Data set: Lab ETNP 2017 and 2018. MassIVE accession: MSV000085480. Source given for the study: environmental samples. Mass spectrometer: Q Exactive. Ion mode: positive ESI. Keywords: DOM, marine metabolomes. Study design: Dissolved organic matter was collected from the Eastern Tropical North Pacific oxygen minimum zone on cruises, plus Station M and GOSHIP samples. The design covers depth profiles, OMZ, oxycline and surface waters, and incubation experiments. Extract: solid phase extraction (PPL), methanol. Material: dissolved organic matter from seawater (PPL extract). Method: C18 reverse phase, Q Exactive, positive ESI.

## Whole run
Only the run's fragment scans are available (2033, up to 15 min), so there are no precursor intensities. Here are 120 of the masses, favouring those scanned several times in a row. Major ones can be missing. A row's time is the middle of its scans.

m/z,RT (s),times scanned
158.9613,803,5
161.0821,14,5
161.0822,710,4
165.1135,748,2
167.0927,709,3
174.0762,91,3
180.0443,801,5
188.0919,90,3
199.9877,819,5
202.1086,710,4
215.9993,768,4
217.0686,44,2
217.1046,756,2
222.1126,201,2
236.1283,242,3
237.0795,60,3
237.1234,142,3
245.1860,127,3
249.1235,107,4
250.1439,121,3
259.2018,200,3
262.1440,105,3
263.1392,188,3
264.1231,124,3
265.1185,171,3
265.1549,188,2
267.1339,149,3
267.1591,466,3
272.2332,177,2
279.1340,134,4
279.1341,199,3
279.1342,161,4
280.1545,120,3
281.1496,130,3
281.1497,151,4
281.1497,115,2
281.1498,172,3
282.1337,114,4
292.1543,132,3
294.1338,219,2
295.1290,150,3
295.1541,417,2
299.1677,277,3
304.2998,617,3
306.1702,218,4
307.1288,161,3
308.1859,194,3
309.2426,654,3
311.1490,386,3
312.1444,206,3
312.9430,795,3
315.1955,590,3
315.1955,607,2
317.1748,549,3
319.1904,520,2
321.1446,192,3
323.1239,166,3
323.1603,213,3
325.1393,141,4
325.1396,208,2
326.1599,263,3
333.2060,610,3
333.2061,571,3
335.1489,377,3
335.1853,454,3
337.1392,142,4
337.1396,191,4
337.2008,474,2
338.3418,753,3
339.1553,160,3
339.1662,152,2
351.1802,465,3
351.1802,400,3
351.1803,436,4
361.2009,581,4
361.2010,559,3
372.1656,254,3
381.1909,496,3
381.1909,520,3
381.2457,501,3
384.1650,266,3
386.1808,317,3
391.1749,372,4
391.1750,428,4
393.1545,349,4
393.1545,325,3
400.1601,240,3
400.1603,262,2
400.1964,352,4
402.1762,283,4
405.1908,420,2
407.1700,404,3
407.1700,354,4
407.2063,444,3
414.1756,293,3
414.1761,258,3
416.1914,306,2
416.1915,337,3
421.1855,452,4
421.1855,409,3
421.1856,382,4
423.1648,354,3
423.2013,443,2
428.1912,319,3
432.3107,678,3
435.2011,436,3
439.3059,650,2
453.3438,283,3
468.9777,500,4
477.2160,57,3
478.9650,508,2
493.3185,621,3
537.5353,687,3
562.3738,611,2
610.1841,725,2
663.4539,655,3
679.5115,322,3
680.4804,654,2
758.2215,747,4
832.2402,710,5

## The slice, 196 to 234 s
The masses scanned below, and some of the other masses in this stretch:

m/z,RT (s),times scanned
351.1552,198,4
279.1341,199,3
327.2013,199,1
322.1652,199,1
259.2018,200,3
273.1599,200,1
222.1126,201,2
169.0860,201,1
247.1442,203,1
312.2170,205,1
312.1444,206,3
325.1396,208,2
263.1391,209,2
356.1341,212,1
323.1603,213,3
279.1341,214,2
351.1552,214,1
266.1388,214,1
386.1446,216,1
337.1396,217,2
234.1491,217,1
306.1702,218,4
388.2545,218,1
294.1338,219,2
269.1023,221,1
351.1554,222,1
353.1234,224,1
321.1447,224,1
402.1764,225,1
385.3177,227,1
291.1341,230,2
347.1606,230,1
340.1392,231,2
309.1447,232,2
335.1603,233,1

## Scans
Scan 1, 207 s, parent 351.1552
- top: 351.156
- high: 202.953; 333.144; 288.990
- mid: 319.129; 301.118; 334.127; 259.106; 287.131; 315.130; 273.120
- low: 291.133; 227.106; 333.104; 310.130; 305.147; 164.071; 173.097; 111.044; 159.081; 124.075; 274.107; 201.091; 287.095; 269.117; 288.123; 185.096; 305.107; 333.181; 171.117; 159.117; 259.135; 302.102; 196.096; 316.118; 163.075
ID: Tentative composition C17H23N2O6+.

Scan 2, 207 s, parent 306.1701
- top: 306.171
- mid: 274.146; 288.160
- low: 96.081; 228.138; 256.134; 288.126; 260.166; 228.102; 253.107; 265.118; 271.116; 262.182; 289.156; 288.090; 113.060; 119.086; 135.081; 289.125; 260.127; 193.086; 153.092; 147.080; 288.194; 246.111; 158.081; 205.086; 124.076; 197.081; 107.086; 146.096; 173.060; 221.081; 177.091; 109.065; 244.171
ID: C17H24NO4+; most likely C17H23NO4 as [M+H]+. No structure assigned.

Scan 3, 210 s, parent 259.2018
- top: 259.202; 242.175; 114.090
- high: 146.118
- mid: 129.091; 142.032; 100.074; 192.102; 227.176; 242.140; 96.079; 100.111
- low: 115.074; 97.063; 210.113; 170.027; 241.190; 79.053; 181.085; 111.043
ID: C13H27N2O3+; most likely C13H26N2O3 as [M+H]+. No structure assigned. A better scan would help confirm this.
Peaks:
- 129.091: C7H13O2+ loss of C6H14N2O
- 146.118: C7H16NO2+ loss of C6H11NO
- 227.176: C12H23N2O2+ loss of CH4O
- 242.175: C13H24NO3+ loss of NH3
- 259.202: C13H27N2O3+ (precursor)

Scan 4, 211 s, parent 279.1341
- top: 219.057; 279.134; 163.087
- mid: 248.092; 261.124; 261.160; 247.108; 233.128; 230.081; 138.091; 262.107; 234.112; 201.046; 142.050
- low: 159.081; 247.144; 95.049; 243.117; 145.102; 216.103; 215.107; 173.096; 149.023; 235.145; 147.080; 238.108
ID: The ion is C14H19N2O4+. A better scan would help confirm this.

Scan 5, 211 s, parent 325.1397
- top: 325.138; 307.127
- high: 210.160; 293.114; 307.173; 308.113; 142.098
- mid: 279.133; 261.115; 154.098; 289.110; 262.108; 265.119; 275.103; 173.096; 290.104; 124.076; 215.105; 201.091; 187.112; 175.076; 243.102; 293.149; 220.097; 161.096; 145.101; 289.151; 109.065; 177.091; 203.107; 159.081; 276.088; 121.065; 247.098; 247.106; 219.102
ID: C15H21N2O6+; most likely C15H20N2O6 as [M+H]+. No structure assigned. A better scan would help confirm this.
Peaks:
- 109.065: C7H9O+
- 121.065: C8H9O+
- 124.076: C7H10NO+
- 145.101: C11H13+ loss of C4H8N2O6
- 159.081: C11H11O+ loss of C4H10N2O5
- 161.096: C11H13O+ loss of C4H8N2O5
- 173.096: C12H13O+ loss of C3H8N2O5
- 175.076: C11H11O2+ loss of C4H10N2O4
- 177.091: C11H13O2+ loss of C4H8N2O4
- 187.112: C13H15O+ loss of C2H6N2O5
- 201.091: C13H13O2+ loss of C2H8N2O4
- 203.107: C13H15O2+ loss of C2H6N2O4
- 219.102: C13H15O3+ loss of C2H6N2O3
- 220.097: C12H14NO3+ loss of C3H7NO3
- 262.108: C14H16NO4+ loss of CH5NO2
- 265.119: C13H17N2O4+ loss of C2H4O2
- 275.103: C14H15N2O4+
- 279.133: C14H19N2O4+ loss of CH2O2
- 293.114: C14H17N2O5+ loss of CH4O
- 308.113: C15H18NO6+ loss of NH3
- 325.138: C15H21N2O6+ (precursor)
Candidates for C15H20N2O6 [M+H]+, with the chance of each:
- COc1ccc(CC(NC(=O)CCC(N)C(=O)O)C(=O)O)cc1 (in silico): 7%
- COC(=O)C(Cc1ccc(O)cc1)NC(=O)CCC(N)C(=O)O (in silico): 7%
- other: 86%

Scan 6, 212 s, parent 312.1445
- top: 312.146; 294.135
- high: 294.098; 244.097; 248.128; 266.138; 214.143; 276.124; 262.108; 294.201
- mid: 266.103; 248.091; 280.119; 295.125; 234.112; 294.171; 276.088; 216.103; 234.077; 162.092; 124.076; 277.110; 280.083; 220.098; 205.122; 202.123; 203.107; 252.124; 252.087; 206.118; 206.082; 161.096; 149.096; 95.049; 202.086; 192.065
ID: C15H22NO6+; most likely C15H21NO6 as [M+H]+. No structure assigned.
Peaks:
- 95.049: C6H7O+
- 124.076: C7H10NO+ loss of C8H12O5
- 149.096: C10H13O+ loss of C5H9NO5
- 161.096: C11H13O+ loss of C4H9NO5
- 162.092: C10H12NO+ loss of C5H10O5
- 192.065: C10H10NO3+ loss of C5H12O3
- 202.086: C12H12NO2+
- 202.123: C13H16NO+ loss of C2H6O5
- 203.107: C13H15O2+ loss of C2H7NO4
- 205.122: C13H17O2+ loss of C2H5NO4
- 206.118: C12H16NO2+ loss of C3H6O4
- 214.143: C11H20NO3+ loss of C4H2O3
- 234.077: C12H12NO4+
- 244.097: C14H14NO3+
- 248.091: C13H14NO4+
- 248.128: C14H18NO3+ loss of CH2O2 + H2O
- 252.087: C12H14NO5+ loss of C3H8O
- 252.124: C13H18NO4+ loss of C2H4O2
- 262.108: C14H16NO4+
- 266.103: C13H16NO5+ loss of C2H6O
- 276.124: C15H18NO4+ loss of 2 H2O
- 280.119: C14H18NO5+ loss of CH4O
- 294.135: C15H20NO5+ loss of H2O
- 312.146: C15H22NO6+ (precursor)

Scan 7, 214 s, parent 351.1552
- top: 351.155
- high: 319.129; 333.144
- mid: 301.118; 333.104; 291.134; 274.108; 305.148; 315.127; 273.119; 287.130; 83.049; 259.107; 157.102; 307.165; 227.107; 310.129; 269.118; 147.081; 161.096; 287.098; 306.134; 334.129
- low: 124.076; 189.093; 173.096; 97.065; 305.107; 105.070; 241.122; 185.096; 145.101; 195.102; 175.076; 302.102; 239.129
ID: Tentative composition C17H23N2O6+.
Peaks:
- 83.049: C5H7O+
- 97.065: C6H9O+
- 105.070: C8H9+
- 124.076: C7H10NO+
- 145.101: C11H13+
- 147.081: C10H11O+
- 157.102: C12H13+ loss of C5H10N2O6
- 161.096: C11H13O+ loss of C6H10N2O5
- 173.096: C12H13O+ loss of C5H10N2O5
- 175.076: C11H11O2+ loss of C6H12N2O4
- 185.096: C13H13O+ loss of C4H10N2O5
- 195.102: C11H15O3+ loss of C6H8N2O3
- 227.107: C15H15O2+ loss of C2H8N2O4
- 239.129: C13H19O4+ loss of C4H4N2O2
- 241.122: C16H17O2+ loss of CH6N2O4
- 259.107: C14H15N2O3+ loss of C3H8O3
- 274.108: C15H16NO4+ loss of C2H7NO2
- 291.134: C15H19N2O4+ loss of C2H4O2
- 301.118: C16H17N2O4+
- 302.102: C16H16NO5+
- 306.134: C16H20NO5+ loss of CH3NO
- 307.165: C16H23N2O4+ loss of CO2
- 310.129: C15H20NO6+ loss of C2H3N
- 319.129: C16H19N2O5+ loss of CH4O
- 334.129: C17H20NO6+ loss of NH3
- 351.155: C17H23N2O6+ (precursor)

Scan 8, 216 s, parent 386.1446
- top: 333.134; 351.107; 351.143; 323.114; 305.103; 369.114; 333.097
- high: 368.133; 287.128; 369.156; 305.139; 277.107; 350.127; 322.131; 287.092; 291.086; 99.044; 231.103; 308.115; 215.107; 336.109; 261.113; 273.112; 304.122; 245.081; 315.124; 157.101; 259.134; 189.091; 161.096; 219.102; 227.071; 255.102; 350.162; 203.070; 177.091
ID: C17H24NO9+; most likely C17H20O9 as [M+NH4]+. No structure assigned.
Peaks:
- 99.044: C5H7O2+
- 157.101: C12H13+
- 161.096: C11H13O+
- 177.091: C11H13O2+
- 189.091: C12H13O2+ loss of C5H11NO7
- 203.070: C12H11O3+ loss of C5H13NO6
- 215.107: C14H15O2+ loss of C3H9NO7
- 219.102: C13H15O3+ loss of C4H9NO6
- 227.071: C14H11O3+
- 231.103: C14H15O3+ loss of C3H9NO6
- 245.081: C14H13O4+
- 255.102: C16H15O3+
- 261.113: C15H17O4+ loss of C2H7NO5
- 273.112: C16H17O4+
- 277.107: C15H17O5+ loss of C2H7NO4
- 287.092: C16H15O5+
- 291.086: C15H15O6+
- 305.103: C16H17O6+
- 333.097: C17H17O7+ loss of 2 H2O + NH3
- 351.107: C17H19O8+ loss of H2O + NH3

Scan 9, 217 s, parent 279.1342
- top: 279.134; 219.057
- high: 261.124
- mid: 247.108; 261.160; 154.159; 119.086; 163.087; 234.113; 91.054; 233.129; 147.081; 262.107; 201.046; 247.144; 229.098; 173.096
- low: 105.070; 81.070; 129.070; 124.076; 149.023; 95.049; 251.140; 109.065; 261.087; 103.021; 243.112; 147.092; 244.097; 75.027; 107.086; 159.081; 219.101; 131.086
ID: The ion is C14H19N2O4+. A better scan would help confirm this.

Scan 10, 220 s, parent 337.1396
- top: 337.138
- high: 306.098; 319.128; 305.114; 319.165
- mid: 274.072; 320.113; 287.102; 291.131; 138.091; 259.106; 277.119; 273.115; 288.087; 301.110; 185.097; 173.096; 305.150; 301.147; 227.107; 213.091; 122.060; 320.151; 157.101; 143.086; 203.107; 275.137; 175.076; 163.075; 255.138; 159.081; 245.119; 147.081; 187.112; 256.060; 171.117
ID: The ion is C16H21N2O6+. A better scan would help confirm this.
Peaks:
- 122.060: C7H8NO+
- 138.091: C8H12NO+ loss of C8H9NO5
- 143.086: C11H11+ loss of C5H10N2O6
- 147.081: C10H11O+ loss of C6H10N2O5
- 157.101: C12H13+ loss of C4H8N2O6
- 159.081: C11H11O+ loss of C5H10N2O5
- 163.075: C10H11O2+ loss of C6H10N2O4
- 171.117: C13H15+ loss of C3H6N2O6
- 173.096: C12H13O+ loss of C4H8N2O5
- 175.076: C11H11O2+ loss of C5H10N2O4
- 185.097: C13H13O+ loss of C3H8N2O5
- 187.112: C13H15O+ loss of C3H6N2O5
- 203.107: C13H15O2+ loss of C3H6N2O4
- 213.091: C14H13O2+ loss of C2H8N2O4
- 227.107: C15H15O2+ loss of CH6N2O4
- 256.060: C14H10NO4+
- 259.106: C11H17NO6+•
- 274.072: C14H12NO5+
- 277.119: C14H17N2O4+ loss of C2H4O2
- 287.102: C15H15N2O4+
- 288.087: C15H14NO5+
- 305.114: C15H17N2O5+ loss of CH4O
- 306.098: C15H16NO6+ loss of CH5N
- 320.113: C16H18NO6+ loss of NH3
- 337.138: C16H21N2O6+ (precursor)

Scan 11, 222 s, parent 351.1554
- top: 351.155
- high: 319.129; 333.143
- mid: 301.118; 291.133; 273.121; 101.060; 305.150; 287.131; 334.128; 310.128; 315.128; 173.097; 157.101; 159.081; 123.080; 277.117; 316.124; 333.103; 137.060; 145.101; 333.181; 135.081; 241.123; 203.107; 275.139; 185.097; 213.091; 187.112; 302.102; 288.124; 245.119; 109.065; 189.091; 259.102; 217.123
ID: C17H23N2O6+; most likely C17H22N2O6 as [M+H]+. No structure assigned. A better scan would help confirm this.
Peaks:
- 101.060: C5H9O2+
- 109.065: C7H9O+
- 123.080: C8H11O+
- 135.081: C9H11O+
- 137.060: C8H9O2+
- 145.101: C11H13+
- 157.101: C12H13+ loss of C5H10N2O6
- 159.081: C11H11O+ loss of C6H12N2O5
- 173.097: C12H13O+ loss of C5H10N2O5
- 185.097: C13H13O+ loss of C4H10N2O5
- 187.112: C13H15O+ loss of C4H8N2O5
- 189.091: C12H13O2+ loss of C5H10N2O4
- 203.107: C13H15O2+ loss of C4H8N2O4
- 213.091: C14H13O2+ loss of C3H10N2O4
- 217.123: C14H17O2+ loss of C3H6N2O4
- 241.123: C16H17O2+ loss of CH6N2O4
- 273.121: C12H19NO6+•
- 275.139: C15H19N2O3+ loss of C2H4O3
- 301.118: C16H17N2O4+
- 302.102: C16H16NO5+
- 305.150: C16H21N2O4+ loss of CH2O2
- 310.128: C15H20NO6+ loss of C2H3N
- 319.129: C16H19N2O5+ loss of CH4O
- 334.128: C17H20NO6+ loss of NH3
- 351.155: C17H23N2O6+ (precursor)
Candidates for C17H22N2O6 [M+H]+, with the chance of each:
- COCCNC(=O)c1c(-c2ccc(OC)c(OC)c2)noc1C(C)O: 11%
- COC(=O)C1=C(Nc2cc(OC)c(OC)cc2C)C(=O)N(CCO)C1: 6%
- NC1C2C(CC(=O)O)OCC=C3CN4CCC1(C(=O)C(=O)O)C4CC32: 6%
- other: 77%

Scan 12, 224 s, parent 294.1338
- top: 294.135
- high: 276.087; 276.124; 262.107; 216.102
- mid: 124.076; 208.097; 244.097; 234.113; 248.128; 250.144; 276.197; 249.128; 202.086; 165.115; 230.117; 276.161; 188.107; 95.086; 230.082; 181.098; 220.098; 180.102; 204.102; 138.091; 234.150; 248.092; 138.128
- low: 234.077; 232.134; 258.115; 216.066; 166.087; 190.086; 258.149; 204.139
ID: The ion is C15H20NO5+.
Peaks:
- 95.086: C7H11+ loss of C8H9NO5
- 124.076: C7H10NO+ loss of C8H10O4
- 138.091: C8H12NO+ loss of C7H8O4
- 138.128: C9H16N+ loss of C6H4O5
- 165.115: C10H15NO+•
- 166.087: C9H12NO2+ loss of C6H8O3
- 180.102: C10H14NO2+ loss of C5H6O3
- 188.107: C12H14NO+ loss of C3H6O4
- 190.086: C11H12NO2+ loss of C4H8O3
- 202.086: C12H12NO2+ loss of C3H8O3
- 204.102: C12H14NO2+ loss of C3H6O3
- 204.139: C13H18NO+ loss of C2H2O4
- 208.097: C11H14NO3+ loss of C4H6O2
- 216.066: C12H10NO3+
- 216.102: C13H14NO2+ loss of C2H6O3
- 220.098: C12H14NO3+ loss of C3H6O2
- 230.082: C13H12NO3+
- 230.117: C14H16NO2+ loss of CH2O2 + H2O
- 232.134: C14H18NO2+ loss of CH2O3
- 234.113: C13H16NO3+ loss of C2H4O2
- 244.097: C14H14NO3+
- 248.092: C13H14NO4+ loss of C2H6O
- 248.128: C14H18NO3+ loss of CH2O2
- 250.144: C14H20NO3+ loss of CO2
- 262.107: C14H16NO4+ loss of CH4O
- 276.124: C15H18NO4+ loss of H2O
- 294.135: C15H20NO5+ (precursor)

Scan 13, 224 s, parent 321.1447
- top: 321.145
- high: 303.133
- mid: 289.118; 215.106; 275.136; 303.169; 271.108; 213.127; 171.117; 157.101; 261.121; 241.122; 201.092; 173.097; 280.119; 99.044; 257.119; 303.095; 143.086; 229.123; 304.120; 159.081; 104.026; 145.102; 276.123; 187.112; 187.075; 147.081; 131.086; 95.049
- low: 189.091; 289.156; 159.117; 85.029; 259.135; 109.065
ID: The ion is C16H21N2O5+. A better scan would help confirm this.
Peaks:
- 85.029: C4H5O2+
- 95.049: C6H7O+
- 99.044: C5H7O2+
- 104.026: C7H4O+•
- 109.065: C7H9O+
- 131.086: C10H11+ loss of C6H10N2O5
- 143.086: C11H11+ loss of C5H10N2O5
- 145.102: C11H13+ loss of C5H8N2O5
- 147.081: C10H11O+ loss of C6H10N2O4
- 157.101: C12H13+ loss of C4H8N2O5
- 159.081: C11H11O+ loss of C5H10N2O4
- 159.117: C12H15+ loss of C4H6N2O5
- 171.117: C13H15+ loss of C3H6N2O5
- 173.097: C12H13O+ loss of C4H8N2O4
- 187.075: C12H11O2+ loss of C4H10N2O3
- 187.112: C13H15O+ loss of C3H6N2O4
- 189.091: C12H13O2+ loss of C4H8N2O3
- 201.092: C13H13O2+ loss of C3H8N2O3
- 213.127: C15H17O+ loss of CH4N2O4
- 229.123: C15H17O2+ loss of CH4N2O3
- 271.108: C15H15N2O3+
- 276.123: C15H18NO4+ loss of CH3NO
- 280.119: C14H18NO5+ loss of C2H3N
- 289.118: C15H17N2O4+ loss of CH4O
- 321.145: C16H21N2O5+ (precursor)
Candidates for C16H22N2O6 [M+H-H2O]+, with the chance of each:
- Pyriferine b, C=C1CCC(OC)C(=O)C1=C(O)C1(C)NC(=O)CCC(N)C(=O)O1: 16%
- other: 84%

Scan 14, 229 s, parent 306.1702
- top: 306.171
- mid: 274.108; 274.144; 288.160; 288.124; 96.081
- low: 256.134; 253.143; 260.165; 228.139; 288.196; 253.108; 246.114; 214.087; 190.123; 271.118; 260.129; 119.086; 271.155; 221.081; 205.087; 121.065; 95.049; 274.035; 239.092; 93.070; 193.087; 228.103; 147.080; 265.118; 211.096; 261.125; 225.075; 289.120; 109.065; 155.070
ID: The ion is C17H24NO4+.
Peaks:
- 93.070: C7H9+
- 95.049: C6H7O+
- 96.081: C6H10N+
- 109.065: C7H9O+ loss of C10H15NO3
- 119.086: C9H11+ loss of C8H13NO4
- 121.065: C8H9O+ loss of C9H15NO3
- 147.080: C10H11O+ loss of C7H13NO3
- 155.070: C8H11O3+ loss of C9H13NO
- 190.123: C12H16NO+ loss of C5H8O3
- 193.087: C11H13O3+ loss of C6H11NO
- 205.087: C12H13O3+ loss of C5H11NO
- 211.096: C11H15O4+ loss of C6H9N
- 221.081: C12H13O4+ loss of C5H11N
- 228.103: C14H14NO2+
- 228.139: C15H18NO+ loss of C2H6O3
- 253.143: C14H21O4+ loss of C3H3N
- 256.134: C16H18NO2+
- 260.165: C16H22NO2+ loss of CH2O2
- 274.144: C16H20NO3+ loss of CH4O
- 288.160: C17H22NO3+ loss of H2O
- 306.171: C17H24NO4+ (precursor)

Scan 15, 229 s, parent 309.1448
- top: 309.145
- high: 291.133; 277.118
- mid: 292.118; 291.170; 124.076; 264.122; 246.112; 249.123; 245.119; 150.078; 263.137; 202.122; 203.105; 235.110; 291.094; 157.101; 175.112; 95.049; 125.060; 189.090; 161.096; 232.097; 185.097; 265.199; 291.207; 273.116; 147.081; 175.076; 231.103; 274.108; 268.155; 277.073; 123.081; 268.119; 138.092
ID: The ion is C15H21N2O5+. A better scan would help confirm this.
Peaks:
- 95.049: C6H7O+
- 123.081: C8H11O+ loss of C7H10N2O4
- 124.076: C7H10NO+ loss of C8H11NO4
- 125.060: C7H9O2+ loss of C8H12N2O3
- 138.092: C8H12NO+ loss of C7H9NO4
- 147.081: C10H11O+ loss of C5H10N2O4
- 157.101: C12H13+ loss of C3H8N2O5
- 161.096: C11H13O+ loss of C4H8N2O4
- 175.076: C11H11O2+ loss of C4H10N2O3
- 175.112: C12H15O+ loss of C3H6N2O4
- 185.097: C13H13O+ loss of C2H8N2O4
- 202.122: C13H16NO+ loss of C2H5NO4
- 231.103: C14H15O3+ loss of CH6N2O2
- 232.097: C13H14NO3+ loss of C2H7NO2
- 246.112: C14H16NO3+ loss of CH5NO2
- 249.123: C13H17N2O3+ loss of C2H4O2
- 264.122: C14H18NO4+ loss of CH3NO
- 268.119: C13H18NO5+ loss of C2H3N
- 274.108: C15H16NO4+ loss of H2O + NH3
- 277.118: C14H17N2O4+ loss of CH4O
- 292.118: C15H18NO5+ loss of NH3
- 309.145: C15H21N2O5+ (precursor)

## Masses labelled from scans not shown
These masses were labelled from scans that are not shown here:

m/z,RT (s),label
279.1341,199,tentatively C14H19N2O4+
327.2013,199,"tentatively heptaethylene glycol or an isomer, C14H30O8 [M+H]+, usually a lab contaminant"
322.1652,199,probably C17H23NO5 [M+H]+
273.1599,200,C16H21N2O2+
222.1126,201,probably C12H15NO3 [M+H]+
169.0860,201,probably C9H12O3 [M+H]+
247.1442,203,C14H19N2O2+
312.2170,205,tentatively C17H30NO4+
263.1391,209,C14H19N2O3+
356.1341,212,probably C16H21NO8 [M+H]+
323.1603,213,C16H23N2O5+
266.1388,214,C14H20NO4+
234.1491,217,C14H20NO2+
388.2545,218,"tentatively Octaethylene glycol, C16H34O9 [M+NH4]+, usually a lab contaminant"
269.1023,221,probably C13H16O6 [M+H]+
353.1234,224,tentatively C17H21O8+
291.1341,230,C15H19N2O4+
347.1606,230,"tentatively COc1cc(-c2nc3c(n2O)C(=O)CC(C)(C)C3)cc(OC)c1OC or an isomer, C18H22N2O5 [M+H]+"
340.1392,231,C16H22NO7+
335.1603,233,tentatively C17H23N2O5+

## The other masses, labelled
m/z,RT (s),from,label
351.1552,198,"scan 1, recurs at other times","tentatively C17H23N2O6+ (perhaps background, or a peak's tail)"
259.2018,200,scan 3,probably C13H26N2O3 [M+H]+
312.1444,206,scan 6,probably C15H21NO6 [M+H]+
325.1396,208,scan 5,probably C15H20N2O6 [M+H]+
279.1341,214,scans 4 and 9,probably C14H19N2O4+
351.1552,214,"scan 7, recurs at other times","tentatively C17H23N2O6+ (perhaps background, or a peak's tail)"
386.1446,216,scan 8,probably C17H20O9 [M+NH4]+
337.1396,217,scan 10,probably C16H21N2O6+
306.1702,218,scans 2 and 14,probably C17H23NO4 [M+H]+
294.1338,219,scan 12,C15H20NO5+
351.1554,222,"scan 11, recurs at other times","probably C17H22N2O6 [M+H]+ (perhaps background, or a peak's tail)"
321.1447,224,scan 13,probably C16H21N2O5+
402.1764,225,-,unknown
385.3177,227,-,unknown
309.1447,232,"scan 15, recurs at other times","probably C15H21N2O5+ (perhaps background, or a peak's tail)"